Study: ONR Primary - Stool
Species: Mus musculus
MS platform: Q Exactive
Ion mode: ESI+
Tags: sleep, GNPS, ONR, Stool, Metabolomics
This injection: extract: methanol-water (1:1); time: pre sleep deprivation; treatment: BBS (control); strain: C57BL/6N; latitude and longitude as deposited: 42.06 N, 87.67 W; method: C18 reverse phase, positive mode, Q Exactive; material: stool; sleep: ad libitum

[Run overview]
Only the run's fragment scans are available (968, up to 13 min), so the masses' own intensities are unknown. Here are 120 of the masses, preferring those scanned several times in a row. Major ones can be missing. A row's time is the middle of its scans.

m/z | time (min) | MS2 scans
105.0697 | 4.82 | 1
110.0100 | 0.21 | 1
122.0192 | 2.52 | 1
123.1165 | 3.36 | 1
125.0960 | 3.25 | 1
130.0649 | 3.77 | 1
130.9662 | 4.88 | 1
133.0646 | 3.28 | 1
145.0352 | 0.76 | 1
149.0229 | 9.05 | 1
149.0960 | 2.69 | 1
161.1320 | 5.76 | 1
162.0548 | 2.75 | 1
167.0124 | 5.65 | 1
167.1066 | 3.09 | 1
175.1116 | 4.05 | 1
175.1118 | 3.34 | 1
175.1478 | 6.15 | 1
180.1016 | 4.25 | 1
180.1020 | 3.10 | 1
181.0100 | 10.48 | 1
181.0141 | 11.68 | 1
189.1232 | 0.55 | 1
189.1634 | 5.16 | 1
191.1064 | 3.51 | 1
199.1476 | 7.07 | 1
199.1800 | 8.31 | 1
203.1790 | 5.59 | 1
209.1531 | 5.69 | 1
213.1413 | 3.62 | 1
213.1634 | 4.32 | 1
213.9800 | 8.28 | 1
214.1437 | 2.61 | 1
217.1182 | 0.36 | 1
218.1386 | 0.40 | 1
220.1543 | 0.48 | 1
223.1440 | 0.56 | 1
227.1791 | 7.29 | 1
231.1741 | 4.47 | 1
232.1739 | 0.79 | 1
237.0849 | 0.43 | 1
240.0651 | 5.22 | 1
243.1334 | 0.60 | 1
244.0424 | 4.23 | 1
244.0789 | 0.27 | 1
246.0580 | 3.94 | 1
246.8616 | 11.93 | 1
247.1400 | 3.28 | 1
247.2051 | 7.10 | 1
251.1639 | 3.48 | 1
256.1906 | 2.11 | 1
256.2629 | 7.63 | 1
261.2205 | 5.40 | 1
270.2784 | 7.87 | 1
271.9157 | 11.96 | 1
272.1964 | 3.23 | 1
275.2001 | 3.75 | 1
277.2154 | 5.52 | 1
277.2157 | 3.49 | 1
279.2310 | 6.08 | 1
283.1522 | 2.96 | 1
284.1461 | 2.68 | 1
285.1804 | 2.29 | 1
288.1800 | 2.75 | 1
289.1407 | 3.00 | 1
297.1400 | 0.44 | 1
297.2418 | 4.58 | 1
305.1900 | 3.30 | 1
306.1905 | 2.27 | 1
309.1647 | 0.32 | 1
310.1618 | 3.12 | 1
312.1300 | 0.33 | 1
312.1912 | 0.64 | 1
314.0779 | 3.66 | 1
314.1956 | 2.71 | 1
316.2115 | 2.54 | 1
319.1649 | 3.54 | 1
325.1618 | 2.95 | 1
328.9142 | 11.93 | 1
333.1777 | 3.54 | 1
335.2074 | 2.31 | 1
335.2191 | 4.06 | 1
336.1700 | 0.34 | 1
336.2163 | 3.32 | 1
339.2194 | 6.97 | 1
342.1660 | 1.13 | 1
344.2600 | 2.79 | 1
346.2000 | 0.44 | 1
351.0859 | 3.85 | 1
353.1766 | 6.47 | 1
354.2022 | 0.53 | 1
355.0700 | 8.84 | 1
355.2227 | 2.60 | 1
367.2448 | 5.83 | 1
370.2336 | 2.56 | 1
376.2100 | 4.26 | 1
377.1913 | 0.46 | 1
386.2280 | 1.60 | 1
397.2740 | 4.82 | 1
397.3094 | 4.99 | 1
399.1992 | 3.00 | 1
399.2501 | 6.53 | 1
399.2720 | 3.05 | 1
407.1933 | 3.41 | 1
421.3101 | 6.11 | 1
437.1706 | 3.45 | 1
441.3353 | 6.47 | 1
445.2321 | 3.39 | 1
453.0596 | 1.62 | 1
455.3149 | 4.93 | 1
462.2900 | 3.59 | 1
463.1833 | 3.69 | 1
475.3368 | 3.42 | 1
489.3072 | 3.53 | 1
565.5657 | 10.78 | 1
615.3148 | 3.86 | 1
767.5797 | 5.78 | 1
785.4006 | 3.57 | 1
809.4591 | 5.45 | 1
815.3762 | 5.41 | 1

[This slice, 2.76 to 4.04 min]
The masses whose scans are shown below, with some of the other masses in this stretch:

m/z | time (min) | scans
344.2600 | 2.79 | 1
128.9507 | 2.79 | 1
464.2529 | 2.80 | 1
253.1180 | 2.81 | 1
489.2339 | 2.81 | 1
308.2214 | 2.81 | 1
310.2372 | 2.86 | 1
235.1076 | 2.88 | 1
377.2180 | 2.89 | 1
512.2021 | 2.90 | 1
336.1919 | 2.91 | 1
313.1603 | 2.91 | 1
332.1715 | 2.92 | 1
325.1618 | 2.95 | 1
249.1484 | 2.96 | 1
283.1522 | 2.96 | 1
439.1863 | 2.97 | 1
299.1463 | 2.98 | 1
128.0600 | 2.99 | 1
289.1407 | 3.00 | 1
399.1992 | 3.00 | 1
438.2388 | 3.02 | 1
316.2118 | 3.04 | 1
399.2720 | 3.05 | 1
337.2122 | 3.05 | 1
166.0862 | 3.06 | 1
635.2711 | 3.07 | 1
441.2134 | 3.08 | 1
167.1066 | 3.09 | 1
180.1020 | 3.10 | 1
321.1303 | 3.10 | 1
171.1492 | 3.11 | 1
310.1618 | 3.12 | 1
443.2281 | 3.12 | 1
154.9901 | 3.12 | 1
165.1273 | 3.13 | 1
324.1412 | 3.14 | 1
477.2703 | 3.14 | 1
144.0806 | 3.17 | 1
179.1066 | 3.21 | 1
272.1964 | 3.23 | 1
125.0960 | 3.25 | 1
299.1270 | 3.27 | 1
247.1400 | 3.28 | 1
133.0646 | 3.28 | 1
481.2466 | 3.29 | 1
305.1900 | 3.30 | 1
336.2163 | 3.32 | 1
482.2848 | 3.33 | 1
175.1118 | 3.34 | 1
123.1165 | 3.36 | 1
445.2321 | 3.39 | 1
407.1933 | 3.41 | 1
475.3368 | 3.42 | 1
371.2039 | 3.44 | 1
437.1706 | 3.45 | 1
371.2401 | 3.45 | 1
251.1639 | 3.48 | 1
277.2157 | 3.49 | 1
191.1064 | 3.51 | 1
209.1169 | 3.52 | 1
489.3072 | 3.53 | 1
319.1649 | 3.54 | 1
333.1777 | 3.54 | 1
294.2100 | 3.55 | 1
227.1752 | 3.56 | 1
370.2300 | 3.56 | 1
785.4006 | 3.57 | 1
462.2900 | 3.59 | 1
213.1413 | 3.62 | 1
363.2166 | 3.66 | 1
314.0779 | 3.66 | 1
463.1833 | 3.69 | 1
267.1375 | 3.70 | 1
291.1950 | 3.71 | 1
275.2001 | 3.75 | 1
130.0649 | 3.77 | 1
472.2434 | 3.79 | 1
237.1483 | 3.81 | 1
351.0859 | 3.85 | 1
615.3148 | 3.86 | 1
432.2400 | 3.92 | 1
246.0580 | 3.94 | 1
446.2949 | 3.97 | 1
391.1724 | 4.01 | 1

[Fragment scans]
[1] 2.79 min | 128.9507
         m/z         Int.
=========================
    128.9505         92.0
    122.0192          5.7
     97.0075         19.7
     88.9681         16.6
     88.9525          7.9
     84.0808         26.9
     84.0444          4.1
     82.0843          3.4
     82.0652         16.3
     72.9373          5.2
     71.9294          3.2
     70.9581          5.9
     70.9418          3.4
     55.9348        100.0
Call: Likely inorganic or metal-containing ion. (p = 0.80)

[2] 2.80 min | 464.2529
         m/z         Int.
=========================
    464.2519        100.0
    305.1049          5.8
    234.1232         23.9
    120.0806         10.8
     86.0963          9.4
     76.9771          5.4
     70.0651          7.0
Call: C25H35N3NaO4+; most likely C25H35N3O4 as [M+Na]+. No structure assigned. Another ion of the same compound would help confirm this. (p = 0.77).
Annotated peaks: m/z 70.0651 C4H8N+; m/z 86.0963 C5H12N+; m/z 120.0806 C8H10N+; m/z 234.1232 C12H16N3O2+; m/z 464.2519 precursor

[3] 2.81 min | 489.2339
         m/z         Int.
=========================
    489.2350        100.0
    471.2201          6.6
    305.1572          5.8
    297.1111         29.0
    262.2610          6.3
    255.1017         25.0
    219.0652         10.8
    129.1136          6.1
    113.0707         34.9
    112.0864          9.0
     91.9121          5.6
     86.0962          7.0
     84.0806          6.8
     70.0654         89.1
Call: Small ions: 113.0707 C5H9N2O+, 112.0864 C5H10N3+, 86.0962 C5H12N+, 84.0806 C5H10N+, 70.0654 C4H8N+. Possible markers: 70.0654 (proline immonium). Tentative formulas, best first: C24H33N4O7+, score 0.21. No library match.

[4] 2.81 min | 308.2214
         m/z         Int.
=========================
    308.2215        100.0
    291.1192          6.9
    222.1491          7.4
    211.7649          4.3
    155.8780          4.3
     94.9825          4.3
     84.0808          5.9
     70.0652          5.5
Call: Tentative composition C18H30NO3+.

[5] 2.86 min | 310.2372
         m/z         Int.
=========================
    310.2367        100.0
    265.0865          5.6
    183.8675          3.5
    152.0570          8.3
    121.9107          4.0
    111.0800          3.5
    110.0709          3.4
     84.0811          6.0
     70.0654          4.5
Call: Ion formula C18H32NO3+; adduct and structure open. This scan alone may not settle the call.

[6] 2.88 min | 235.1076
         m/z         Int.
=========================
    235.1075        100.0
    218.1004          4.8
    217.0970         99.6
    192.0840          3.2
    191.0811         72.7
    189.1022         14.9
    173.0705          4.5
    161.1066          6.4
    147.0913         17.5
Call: Tentatively 4-(2-hydroxyethyl)-6,7-dimethyl-1H-quinoxaline-2,3-dione, Cc1cc2[nH]c(=O)c(=O)n(CCO)c2cc1C (C12H14N2O3, [M+H]+). (p = 0.56).
Annotated peaks: m/z 147.0913 C9H11N2+; m/z 161.1066 C10H13N2+; m/z 173.0705 C10H9N2O+; m/z 189.1022 C11H13N2O+; m/z 191.0811 C10H11N2O2+; m/z 217.0970 C12H13N2O2+; m/z 235.1075 precursor
Candidates for C12H14N2O3 [M+H]+, with the chance of each: 4-(2-hydroxyethyl)-6,7-dimethyl-1H-quinoxaline-2,3-dione, Cc1cc2[nH]c(=O)c(=O)n(CCO)c2cc1C: 56%; other: 44%

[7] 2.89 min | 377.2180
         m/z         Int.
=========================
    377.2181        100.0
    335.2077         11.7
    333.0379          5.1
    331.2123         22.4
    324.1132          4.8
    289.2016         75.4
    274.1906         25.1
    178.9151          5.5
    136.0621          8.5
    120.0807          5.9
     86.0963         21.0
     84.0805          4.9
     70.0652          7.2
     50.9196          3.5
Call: Mass differences fit C2H2O to 335.2077, CH2O2 to 331.2123. Tentative formulas, best first: C19H29N4O4+, score 0.68. The first would be C19H28N4O4 as [M+H]+. Assuming C19H29N4O4+: peaks explained: 335.2077 C17H27N4O3+, 331.2123 C18H27N4O2+, 289.2016 C16H25N4O+, 274.1906 C16H24N3O+, 120.0807 C8H10N+, 86.0963 C5H12N+, 84.0805 C5H10N+, 70.0652 C4H8N+. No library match.

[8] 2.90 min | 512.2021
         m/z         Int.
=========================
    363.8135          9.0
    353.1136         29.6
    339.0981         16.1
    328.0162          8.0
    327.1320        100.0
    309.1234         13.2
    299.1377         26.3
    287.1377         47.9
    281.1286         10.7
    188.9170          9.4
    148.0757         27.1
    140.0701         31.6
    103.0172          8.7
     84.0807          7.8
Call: Tentative composition C26H30N3O8+. (p = 0.75).
Annotated peaks: m/z 84.0807 C5H10N+; m/z 140.0701 C7H10NO2+; m/z 148.0757 C9H10NO+; m/z 281.1286 C17H17N2O2+; m/z 287.1377 C16H19N2O3+; m/z 299.1377 C17H19N2O3+; m/z 309.1234 C18H17N2O3+; m/z 327.1320 C18H19N2O4+; m/z 339.0981 C18H15N2O5+; m/z 353.1136 C19H17N2O5+

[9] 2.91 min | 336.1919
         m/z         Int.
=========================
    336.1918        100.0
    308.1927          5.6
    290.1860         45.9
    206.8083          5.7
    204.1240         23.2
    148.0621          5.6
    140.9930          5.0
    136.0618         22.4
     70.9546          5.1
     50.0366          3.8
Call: Tentative composition C17H26N3O4+. This scan alone may not settle the call.

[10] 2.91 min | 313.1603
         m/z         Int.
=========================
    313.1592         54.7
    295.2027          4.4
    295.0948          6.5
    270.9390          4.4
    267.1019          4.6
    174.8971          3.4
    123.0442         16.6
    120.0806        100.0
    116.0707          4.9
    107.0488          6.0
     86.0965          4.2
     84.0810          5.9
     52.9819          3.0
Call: Tentative formulas, best first: C11H25N2O8+, score 0.53. Assuming C11H25N2O8+: fragments: 123.0442 C7H7O2+, 120.0806 C8H10N+, 116.0707 C5H10NO2+, 107.0488 C7H7O+, 86.0965 C5H12N+, 84.0810 C5H10N+. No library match.

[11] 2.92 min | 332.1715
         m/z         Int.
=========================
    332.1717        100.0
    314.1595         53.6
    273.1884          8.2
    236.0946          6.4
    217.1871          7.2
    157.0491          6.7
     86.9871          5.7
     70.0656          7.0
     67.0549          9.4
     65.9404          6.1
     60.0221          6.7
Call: Tentative formulas, best first: C15H26NO7+, score 0.58. The first would be C15H25NO7 as [M+H]+. Assuming C15H26NO7+: fragments: 314.1595 C15H24NO6+, 157.0491 C7H9O4+, 70.0656 C4H8N+, 67.0549 C5H7+. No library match.

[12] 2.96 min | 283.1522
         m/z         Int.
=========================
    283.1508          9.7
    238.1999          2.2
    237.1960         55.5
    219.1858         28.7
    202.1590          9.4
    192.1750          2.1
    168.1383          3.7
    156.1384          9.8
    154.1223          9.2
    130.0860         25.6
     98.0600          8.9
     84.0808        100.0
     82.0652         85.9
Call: Small ions: 98.0600 C5H8NO+, 84.0808 C5H10N+, 82.0652 C5H8N+. Possible markers: 84.0808 (lysine or pipecolate immonium). No confident formula. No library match.

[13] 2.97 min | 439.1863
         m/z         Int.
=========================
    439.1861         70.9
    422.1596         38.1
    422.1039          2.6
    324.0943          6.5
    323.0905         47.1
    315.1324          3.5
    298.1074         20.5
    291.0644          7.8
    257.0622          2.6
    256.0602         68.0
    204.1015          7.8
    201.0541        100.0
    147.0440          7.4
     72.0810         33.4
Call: C24H27N2O6+; most likely C24H26N2O6 as [M+H]+. No structure assigned. (p = 0.86).
Annotated peaks: m/z 72.0810 C4H10N+; m/z 147.0440 C9H7O2+; m/z 201.0541 C12H9O3+; m/z 204.1015 C12H14NO2+; m/z 256.0602 C14H10NO4+; m/z 291.0644 C18H11O4+; m/z 298.1074 C17H16NO4+; m/z 323.0905 C19H15O5+; m/z 422.1596 C24H24NO6+; m/z 439.1861 precursor

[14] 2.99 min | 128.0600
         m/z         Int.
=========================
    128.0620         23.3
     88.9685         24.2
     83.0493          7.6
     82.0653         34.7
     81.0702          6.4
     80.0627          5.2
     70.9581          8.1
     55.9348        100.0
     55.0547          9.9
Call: Small ions: 83.0493 C5H7O+, 82.0653 C5H8N+, 55.0547 C4H7+. No confident formula. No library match.

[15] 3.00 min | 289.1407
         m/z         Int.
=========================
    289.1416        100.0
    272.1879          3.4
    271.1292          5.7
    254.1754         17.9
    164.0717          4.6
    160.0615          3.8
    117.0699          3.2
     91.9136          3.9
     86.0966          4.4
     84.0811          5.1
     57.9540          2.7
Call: Mass differences fit H2O to 271.1292. Small ions: 117.0699 C9H9+, 86.0966 C5H12N+, 84.0811 C5H10N+. Possible markers: 86.0966 (leucine or isoleucine immonium), 84.0811 (lysine or pipecolate immonium). No confident formula. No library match.

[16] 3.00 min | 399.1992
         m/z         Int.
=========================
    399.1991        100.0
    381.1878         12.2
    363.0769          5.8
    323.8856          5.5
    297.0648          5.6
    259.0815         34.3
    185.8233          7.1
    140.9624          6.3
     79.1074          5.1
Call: Mass differences fit H2O to 381.1878. Tentative formulas, best first: C18H32NaO8+, score 0.14. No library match.

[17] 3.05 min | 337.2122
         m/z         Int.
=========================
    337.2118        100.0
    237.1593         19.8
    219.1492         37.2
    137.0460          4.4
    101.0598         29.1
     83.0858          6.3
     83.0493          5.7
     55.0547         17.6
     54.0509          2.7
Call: Tentative composition C18H29N2O4+. This scan alone may not settle the call. (p = 0.72).
Annotated peaks: m/z 55.0547 C4H7+; m/z 83.0493 C5H7O+; m/z 83.0858 C6H11+; m/z 101.0598 C5H9O2+; m/z 137.0460 C7H7NO2+•; m/z 219.1492 C13H19N2O+; m/z 237.1593 C13H21N2O2+; m/z 337.2118 precursor

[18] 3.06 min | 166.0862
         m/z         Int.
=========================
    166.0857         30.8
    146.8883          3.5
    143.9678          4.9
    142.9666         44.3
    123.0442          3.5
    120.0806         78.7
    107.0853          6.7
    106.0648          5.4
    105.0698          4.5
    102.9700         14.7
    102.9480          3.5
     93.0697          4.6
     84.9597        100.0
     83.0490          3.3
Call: Ion formula C9H12NO2+; adduct and structure open. Much of the strong signal is not assigned to this ion.

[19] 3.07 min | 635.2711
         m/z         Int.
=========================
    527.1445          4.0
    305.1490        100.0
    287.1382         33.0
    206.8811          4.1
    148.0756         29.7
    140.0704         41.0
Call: C31H41N2O12+; most likely C31H40N2O12 as [M+H]+. No structure assigned. What was isolated is the M+2 isotope of that ion. (p = 0.80)

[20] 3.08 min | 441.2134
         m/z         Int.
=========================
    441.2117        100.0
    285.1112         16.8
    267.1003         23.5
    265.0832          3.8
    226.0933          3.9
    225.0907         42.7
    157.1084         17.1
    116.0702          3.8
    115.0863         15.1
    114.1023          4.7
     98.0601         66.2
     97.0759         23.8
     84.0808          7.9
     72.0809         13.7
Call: C23H29N4O5+; most likely C23H28N4O5 as [M+H]+. No structure assigned. (p = 0.75).
Annotated peaks: m/z 72.0809 C4H10N+; m/z 84.0808 C5H10N+; m/z 97.0759 C5H9N2+; m/z 98.0601 C5H8NO+; m/z 114.1023 C5H12N3+; m/z 115.0863 C5H11N2O+; m/z 116.0702 C5H10NO2+; m/z 157.1084 C6H13N4O+; m/z 225.0907 C15H13O2+; m/z 267.1003 C17H15O3+; m/z 285.1112 C17H17O4+; m/z 441.2117 precursor
Candidates for C23H28N4O5 [M+H]+, with the chance of each: N=C(N)NCCCCNC(=O)C1c2cc(CCC(=O)O)ccc2OC1c1ccc(O)cc1 (in silico): 13%; N=C(N)NCCCCNC(=O)C1C(c2ccc(O)cc2)C(C(=O)O)C1c1ccc(O)cc1 (in silico): 3%; other: 84%

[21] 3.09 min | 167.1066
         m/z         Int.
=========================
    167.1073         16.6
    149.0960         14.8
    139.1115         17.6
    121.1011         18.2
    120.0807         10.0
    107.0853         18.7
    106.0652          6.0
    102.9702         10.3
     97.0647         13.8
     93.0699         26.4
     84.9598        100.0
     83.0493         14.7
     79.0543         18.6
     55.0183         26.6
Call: Ion formula C10H15O2+; adduct and structure open. (p = 0.99).
Annotated peaks: m/z 55.0183 C3H3O+; m/z 79.0543 C6H7+; m/z 83.0493 C5H7O+; m/z 93.0699 C7H9+; m/z 97.0647 C6H9O+; m/z 107.0853 C8H11+; m/z 121.1011 C9H13+; m/z 139.1115 C9H15O+; m/z 149.0960 C10H13O+; m/z 167.1073 precursor

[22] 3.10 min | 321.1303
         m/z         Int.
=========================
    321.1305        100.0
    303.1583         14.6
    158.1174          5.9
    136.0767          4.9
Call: Tentative composition C15H22NaO6+. This scan alone may not settle the call.

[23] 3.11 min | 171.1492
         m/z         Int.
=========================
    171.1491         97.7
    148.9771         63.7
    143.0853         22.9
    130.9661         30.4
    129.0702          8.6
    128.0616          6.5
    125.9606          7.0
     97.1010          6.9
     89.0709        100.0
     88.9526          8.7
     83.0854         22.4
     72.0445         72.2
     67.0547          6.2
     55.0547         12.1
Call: Tentatively 3-Cyclohexyl-1,1-dimethylurea, CN(C)C(=O)NC1CCCCC1 (C9H18N2O, [M+H]+). (p = 0.57).
Annotated peaks: m/z 55.0547 C4H7+; m/z 67.0547 C5H7+; m/z 72.0445 C3H6NO+; m/z 83.0854 C6H11+; m/z 89.0709 C3H9N2O+; m/z 97.1010 C7H13+; m/z 171.1491 precursor
Candidates for C9H18N2O [M+H]+, with the chance of each: 3-Cyclohexyl-1,1-dimethylurea, CN(C)C(=O)NC1CCCCC1: 57%; other: 43%

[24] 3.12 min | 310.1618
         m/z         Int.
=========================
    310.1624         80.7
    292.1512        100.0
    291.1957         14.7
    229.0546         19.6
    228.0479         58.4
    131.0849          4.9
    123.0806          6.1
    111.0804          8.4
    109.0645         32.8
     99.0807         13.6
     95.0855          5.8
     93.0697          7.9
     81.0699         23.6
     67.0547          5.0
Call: C14H25NNaO5+; most likely C14H25NO5 as [M+Na]+. No structure assigned. Another ion of the same compound would help confirm this. (p = 0.90).
Annotated peaks: m/z 67.0547 C5H7+; m/z 81.0699 C6H9+; m/z 93.0697 C7H9+; m/z 95.0855 C7H11+; m/z 99.0807 C6H11O+; m/z 109.0645 C7H9O+; m/z 111.0804 C7H11O+; m/z 123.0806 C8H11O+; m/z 131.0849 C10H11+; m/z 292.1512 C14H23NNaO4+; m/z 310.1624 precursor

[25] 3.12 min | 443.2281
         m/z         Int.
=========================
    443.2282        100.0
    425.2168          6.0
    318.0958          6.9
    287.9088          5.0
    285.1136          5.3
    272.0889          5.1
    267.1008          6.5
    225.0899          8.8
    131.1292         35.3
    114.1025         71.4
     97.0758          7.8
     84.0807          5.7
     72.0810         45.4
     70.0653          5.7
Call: C23H31N4O5+; most likely C23H30N4O5 as [M+H]+. No structure assigned. (p = 0.72).
Annotated peaks: m/z 70.0653 C4H8N+; m/z 72.0810 C4H10N+; m/z 84.0807 C5H10N+; m/z 97.0758 C5H9N2+; m/z 114.1025 C5H12N3+; m/z 131.1292 C5H15N4+; m/z 225.0899 C15H13O2+; m/z 267.1008 C17H15O3+; m/z 425.2168 C23H29N4O4+; m/z 443.2282 precursor

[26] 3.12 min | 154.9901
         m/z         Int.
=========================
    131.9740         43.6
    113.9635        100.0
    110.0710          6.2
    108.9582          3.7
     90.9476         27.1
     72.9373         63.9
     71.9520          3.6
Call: Likely inorganic or metal-containing ion. (p = 0.80)

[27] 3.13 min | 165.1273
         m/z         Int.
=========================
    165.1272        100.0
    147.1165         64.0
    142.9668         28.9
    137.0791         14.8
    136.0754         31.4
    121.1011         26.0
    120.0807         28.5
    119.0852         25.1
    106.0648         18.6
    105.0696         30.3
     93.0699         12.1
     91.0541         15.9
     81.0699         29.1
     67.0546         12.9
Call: Mass differences fit H2O to 147.1165, C2H6O to 119.0852. Small ions: 147.1165 C11H15+, 121.1011 C9H13+, 120.0807 C8H10N+, 119.0852 C9H11+, 106.0648 C7H8N+, 105.0696 C8H9+, 93.0699 C7H9+, 91.0541 C7H7+, 81.0699 C6H9+, 67.0546 C5H7+. Possible markers: 120.0807 (phenylalanine immonium), 91.0541 (benzyl or tropylium). No confident formula. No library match.

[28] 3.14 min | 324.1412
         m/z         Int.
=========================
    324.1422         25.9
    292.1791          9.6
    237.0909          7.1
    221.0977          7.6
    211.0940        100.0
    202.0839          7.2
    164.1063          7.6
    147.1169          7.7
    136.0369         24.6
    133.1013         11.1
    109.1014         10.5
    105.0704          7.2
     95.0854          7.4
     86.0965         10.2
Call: Tentative composition C14H23NNaO6+. (p = 0.59).
Annotated peaks: m/z 86.0965 C5H12N+; m/z 95.0854 C7H11+; m/z 105.0704 C8H9+; m/z 109.1014 C8H13+; m/z 133.1013 C10H13+; m/z 136.0369 C5H7NNaO2+; m/z 147.1169 C11H15+; m/z 164.1063 C10H14NO+; m/z 202.0839 C10H13NNaO2+; m/z 211.0940 C9H16NaO4+; m/z 324.1422 precursor

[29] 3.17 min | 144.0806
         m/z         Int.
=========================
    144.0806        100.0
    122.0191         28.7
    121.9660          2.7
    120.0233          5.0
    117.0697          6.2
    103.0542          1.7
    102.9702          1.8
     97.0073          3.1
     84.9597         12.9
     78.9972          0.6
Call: Ion formula C10H10N+; adduct and structure open. Another ion of the same compound would help confirm this.

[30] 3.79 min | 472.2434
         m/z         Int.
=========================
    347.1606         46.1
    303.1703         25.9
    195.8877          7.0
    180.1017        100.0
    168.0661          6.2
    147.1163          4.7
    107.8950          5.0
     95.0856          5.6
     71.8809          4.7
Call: Tentative composition C25H34N3O6+. Another ion of the same compound would help confirm this. (p = 0.83).
Annotated peaks: m/z 95.0856 C7H11+; m/z 147.1163 C11H15+; m/z 168.0661 C8H10NO3+; m/z 180.1017 C10H14NO2+; m/z 303.1703 C17H23N2O3+; m/z 347.1606 C18H23N2O5+

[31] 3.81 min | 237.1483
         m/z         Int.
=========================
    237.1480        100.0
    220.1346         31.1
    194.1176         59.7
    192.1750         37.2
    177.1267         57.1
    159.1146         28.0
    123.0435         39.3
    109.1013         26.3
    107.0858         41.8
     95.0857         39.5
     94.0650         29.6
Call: Tentative composition C14H21O3+. (p = 0.82).
Annotated peaks: m/z 95.0857 C7H11+; m/z 107.0858 C8H11+; m/z 109.1013 C8H13+; m/z 123.0435 C7H7O2+; m/z 177.1267 C12H17O+; m/z 237.1480 precursor
Candidates for C14H20O3 [M+H]+, with the chance of each: CC1(O)C2OC(C)(C3C(=O)CCC23)C12CCC2: 11%; COC(=O)C1CC2(C)C(C)C(=O)C3C1(C)C32C: 8%; COC(=O)C1CC(=O)C2C(C=CC(C)C2C)C1: 7%; 2-(3-acetyl-1-adamantyl)acetic acid, CC(=O)C12CC3CC(CC(CC(=O)O)(C3)C1)C2: 3%; other: 71%

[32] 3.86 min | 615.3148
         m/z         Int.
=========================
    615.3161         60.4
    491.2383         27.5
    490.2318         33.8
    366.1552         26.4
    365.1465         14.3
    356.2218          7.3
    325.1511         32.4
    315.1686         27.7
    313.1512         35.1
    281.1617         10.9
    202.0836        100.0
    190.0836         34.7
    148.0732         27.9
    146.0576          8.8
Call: Tentatively Urobilinogen, CCC1=C(C)C(Cc2[nH]c(Cc3[nH]c(CC4NC(=O)C(C)=C4CC)c(C)c3CCC(=O)O)c(CCC(=O)O)c2C)NC1=O (C33H44N4O6, [M+Na]+). (p = 0.69). Likely class: Tetrapyrroles and derivatives.
Annotated peaks: m/z 146.0576 C7H9NNaO+; m/z 148.0732 C7H11NNaO+; m/z 190.0836 C9H13NNaO2+; m/z 202.0836 C10H13NNaO2+; m/z 356.2218 C22H30NO3+; m/z 615.3161 precursor
Candidates for C33H44N4O6 [M+Na]+, with the chance of each: Urobilinogen, CCC1=C(C)C(Cc2[nH]c(Cc3[nH]c(CC4NC(=O)C(C)=C4CC)c(C)c3CCC(=O)O)c(CCC(=O)O)c2C)NC1=O: 69%; CCC1=C(C)C(Cc2[nH]c(Cc3[nH]c(CC4NC(=O)C(CC)=C4C)c(C)c3CCC(=O)O)c(CCC(=O)O)c2C)NC1=O: 8%; other: 23%

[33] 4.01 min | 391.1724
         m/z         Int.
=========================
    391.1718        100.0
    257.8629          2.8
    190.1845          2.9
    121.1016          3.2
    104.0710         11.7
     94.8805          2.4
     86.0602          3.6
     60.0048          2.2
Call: Tentative composition C19H28NaO7+. Another ion of the same compound would help confirm this.

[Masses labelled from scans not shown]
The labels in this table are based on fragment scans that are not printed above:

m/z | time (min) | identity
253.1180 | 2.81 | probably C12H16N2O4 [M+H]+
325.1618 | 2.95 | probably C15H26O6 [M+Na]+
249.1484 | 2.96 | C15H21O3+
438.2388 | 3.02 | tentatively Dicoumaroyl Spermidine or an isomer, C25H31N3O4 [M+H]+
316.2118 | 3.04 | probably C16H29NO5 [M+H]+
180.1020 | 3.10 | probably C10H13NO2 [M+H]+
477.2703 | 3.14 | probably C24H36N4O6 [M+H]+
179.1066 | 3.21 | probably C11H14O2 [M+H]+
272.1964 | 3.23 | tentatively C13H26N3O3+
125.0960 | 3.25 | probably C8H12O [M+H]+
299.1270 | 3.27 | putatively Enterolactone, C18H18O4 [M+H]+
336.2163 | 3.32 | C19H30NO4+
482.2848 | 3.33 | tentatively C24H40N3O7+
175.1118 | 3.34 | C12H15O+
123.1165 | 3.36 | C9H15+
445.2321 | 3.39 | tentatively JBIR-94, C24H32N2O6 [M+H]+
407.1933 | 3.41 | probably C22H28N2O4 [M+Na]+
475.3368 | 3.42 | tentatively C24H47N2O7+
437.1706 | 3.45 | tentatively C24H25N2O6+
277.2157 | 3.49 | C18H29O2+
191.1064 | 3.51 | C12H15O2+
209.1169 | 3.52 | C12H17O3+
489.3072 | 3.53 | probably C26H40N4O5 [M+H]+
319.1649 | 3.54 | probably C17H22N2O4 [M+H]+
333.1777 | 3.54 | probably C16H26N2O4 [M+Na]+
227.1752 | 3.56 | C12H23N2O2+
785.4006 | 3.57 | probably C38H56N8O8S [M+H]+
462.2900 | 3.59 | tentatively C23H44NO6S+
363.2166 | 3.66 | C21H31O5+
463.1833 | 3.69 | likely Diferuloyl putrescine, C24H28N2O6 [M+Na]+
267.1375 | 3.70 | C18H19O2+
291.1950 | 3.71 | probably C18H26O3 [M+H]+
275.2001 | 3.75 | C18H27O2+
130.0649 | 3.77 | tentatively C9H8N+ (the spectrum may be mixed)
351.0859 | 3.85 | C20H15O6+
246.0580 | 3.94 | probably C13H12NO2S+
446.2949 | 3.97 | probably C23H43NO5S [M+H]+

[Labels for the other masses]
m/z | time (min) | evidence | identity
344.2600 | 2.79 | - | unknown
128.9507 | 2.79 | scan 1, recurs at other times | probably an inorganic or metal-containing ion (perhaps background, or a peak's tail)
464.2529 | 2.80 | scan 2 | probably C25H35N3O4 [M+Na]+
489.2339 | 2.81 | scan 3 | unknown
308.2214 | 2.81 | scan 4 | tentatively C18H30NO3+
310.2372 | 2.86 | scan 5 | probably C18H32NO3+
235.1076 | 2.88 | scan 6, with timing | tentatively 4-(2-hydroxyethyl)-6,7-dimethyl-1H-quinoxaline-2,3-dione, C12H14N2O3 [M+H]+, though it may just be [M+H-H2O]+ of the molecule that gives 253.1180 (C12H16N2O4)
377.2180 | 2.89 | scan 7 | unknown
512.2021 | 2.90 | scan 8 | tentatively C26H30N3O8+
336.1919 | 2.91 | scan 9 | tentatively C17H26N3O4+
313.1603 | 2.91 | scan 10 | unknown
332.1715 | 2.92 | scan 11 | unknown
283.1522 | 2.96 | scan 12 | unknown
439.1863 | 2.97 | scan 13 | probably C24H26N2O6 [M+H]+
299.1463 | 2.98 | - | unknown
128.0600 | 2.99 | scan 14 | unknown
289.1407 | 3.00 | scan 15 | unknown
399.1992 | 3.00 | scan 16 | unknown
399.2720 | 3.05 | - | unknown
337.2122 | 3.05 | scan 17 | tentatively C18H29N2O4+
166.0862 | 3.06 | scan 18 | probably C9H12NO2+ (the spectrum may be mixed)
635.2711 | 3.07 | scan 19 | perhaps an isotope peak of C31H41N2O12+
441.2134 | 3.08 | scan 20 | probably C23H28N4O5 [M+H]+
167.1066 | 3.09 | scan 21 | C10H15O2+
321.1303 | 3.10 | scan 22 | tentatively C15H22NaO6+
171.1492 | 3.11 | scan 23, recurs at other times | tentatively 3-Cyclohexyl-1,1-dimethylurea, C9H18N2O [M+H]+ (perhaps background, or a peak's tail)
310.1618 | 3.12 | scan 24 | probably C14H25NO5 [M+Na]+
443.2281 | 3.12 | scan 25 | probably C23H30N4O5 [M+H]+
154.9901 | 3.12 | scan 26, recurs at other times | probably an inorganic or metal-containing ion (perhaps background, or a peak's tail)
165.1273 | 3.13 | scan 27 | unknown
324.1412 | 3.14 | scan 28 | tentatively C14H23NNaO6+
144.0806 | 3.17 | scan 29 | probably C10H10N+
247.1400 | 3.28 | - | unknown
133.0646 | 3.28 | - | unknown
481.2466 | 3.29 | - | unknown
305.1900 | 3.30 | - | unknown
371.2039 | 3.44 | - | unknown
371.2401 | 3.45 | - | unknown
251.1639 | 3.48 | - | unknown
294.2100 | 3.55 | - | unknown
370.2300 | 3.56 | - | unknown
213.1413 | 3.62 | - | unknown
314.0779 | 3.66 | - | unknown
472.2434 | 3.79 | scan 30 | tentatively C25H34N3O6+
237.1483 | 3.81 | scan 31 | tentatively C14H21O3+
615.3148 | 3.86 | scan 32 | tentatively Urobilinogen, C33H44N4O6 [M+Na]+
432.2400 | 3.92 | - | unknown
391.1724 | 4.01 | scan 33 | tentatively C19H28NaO7+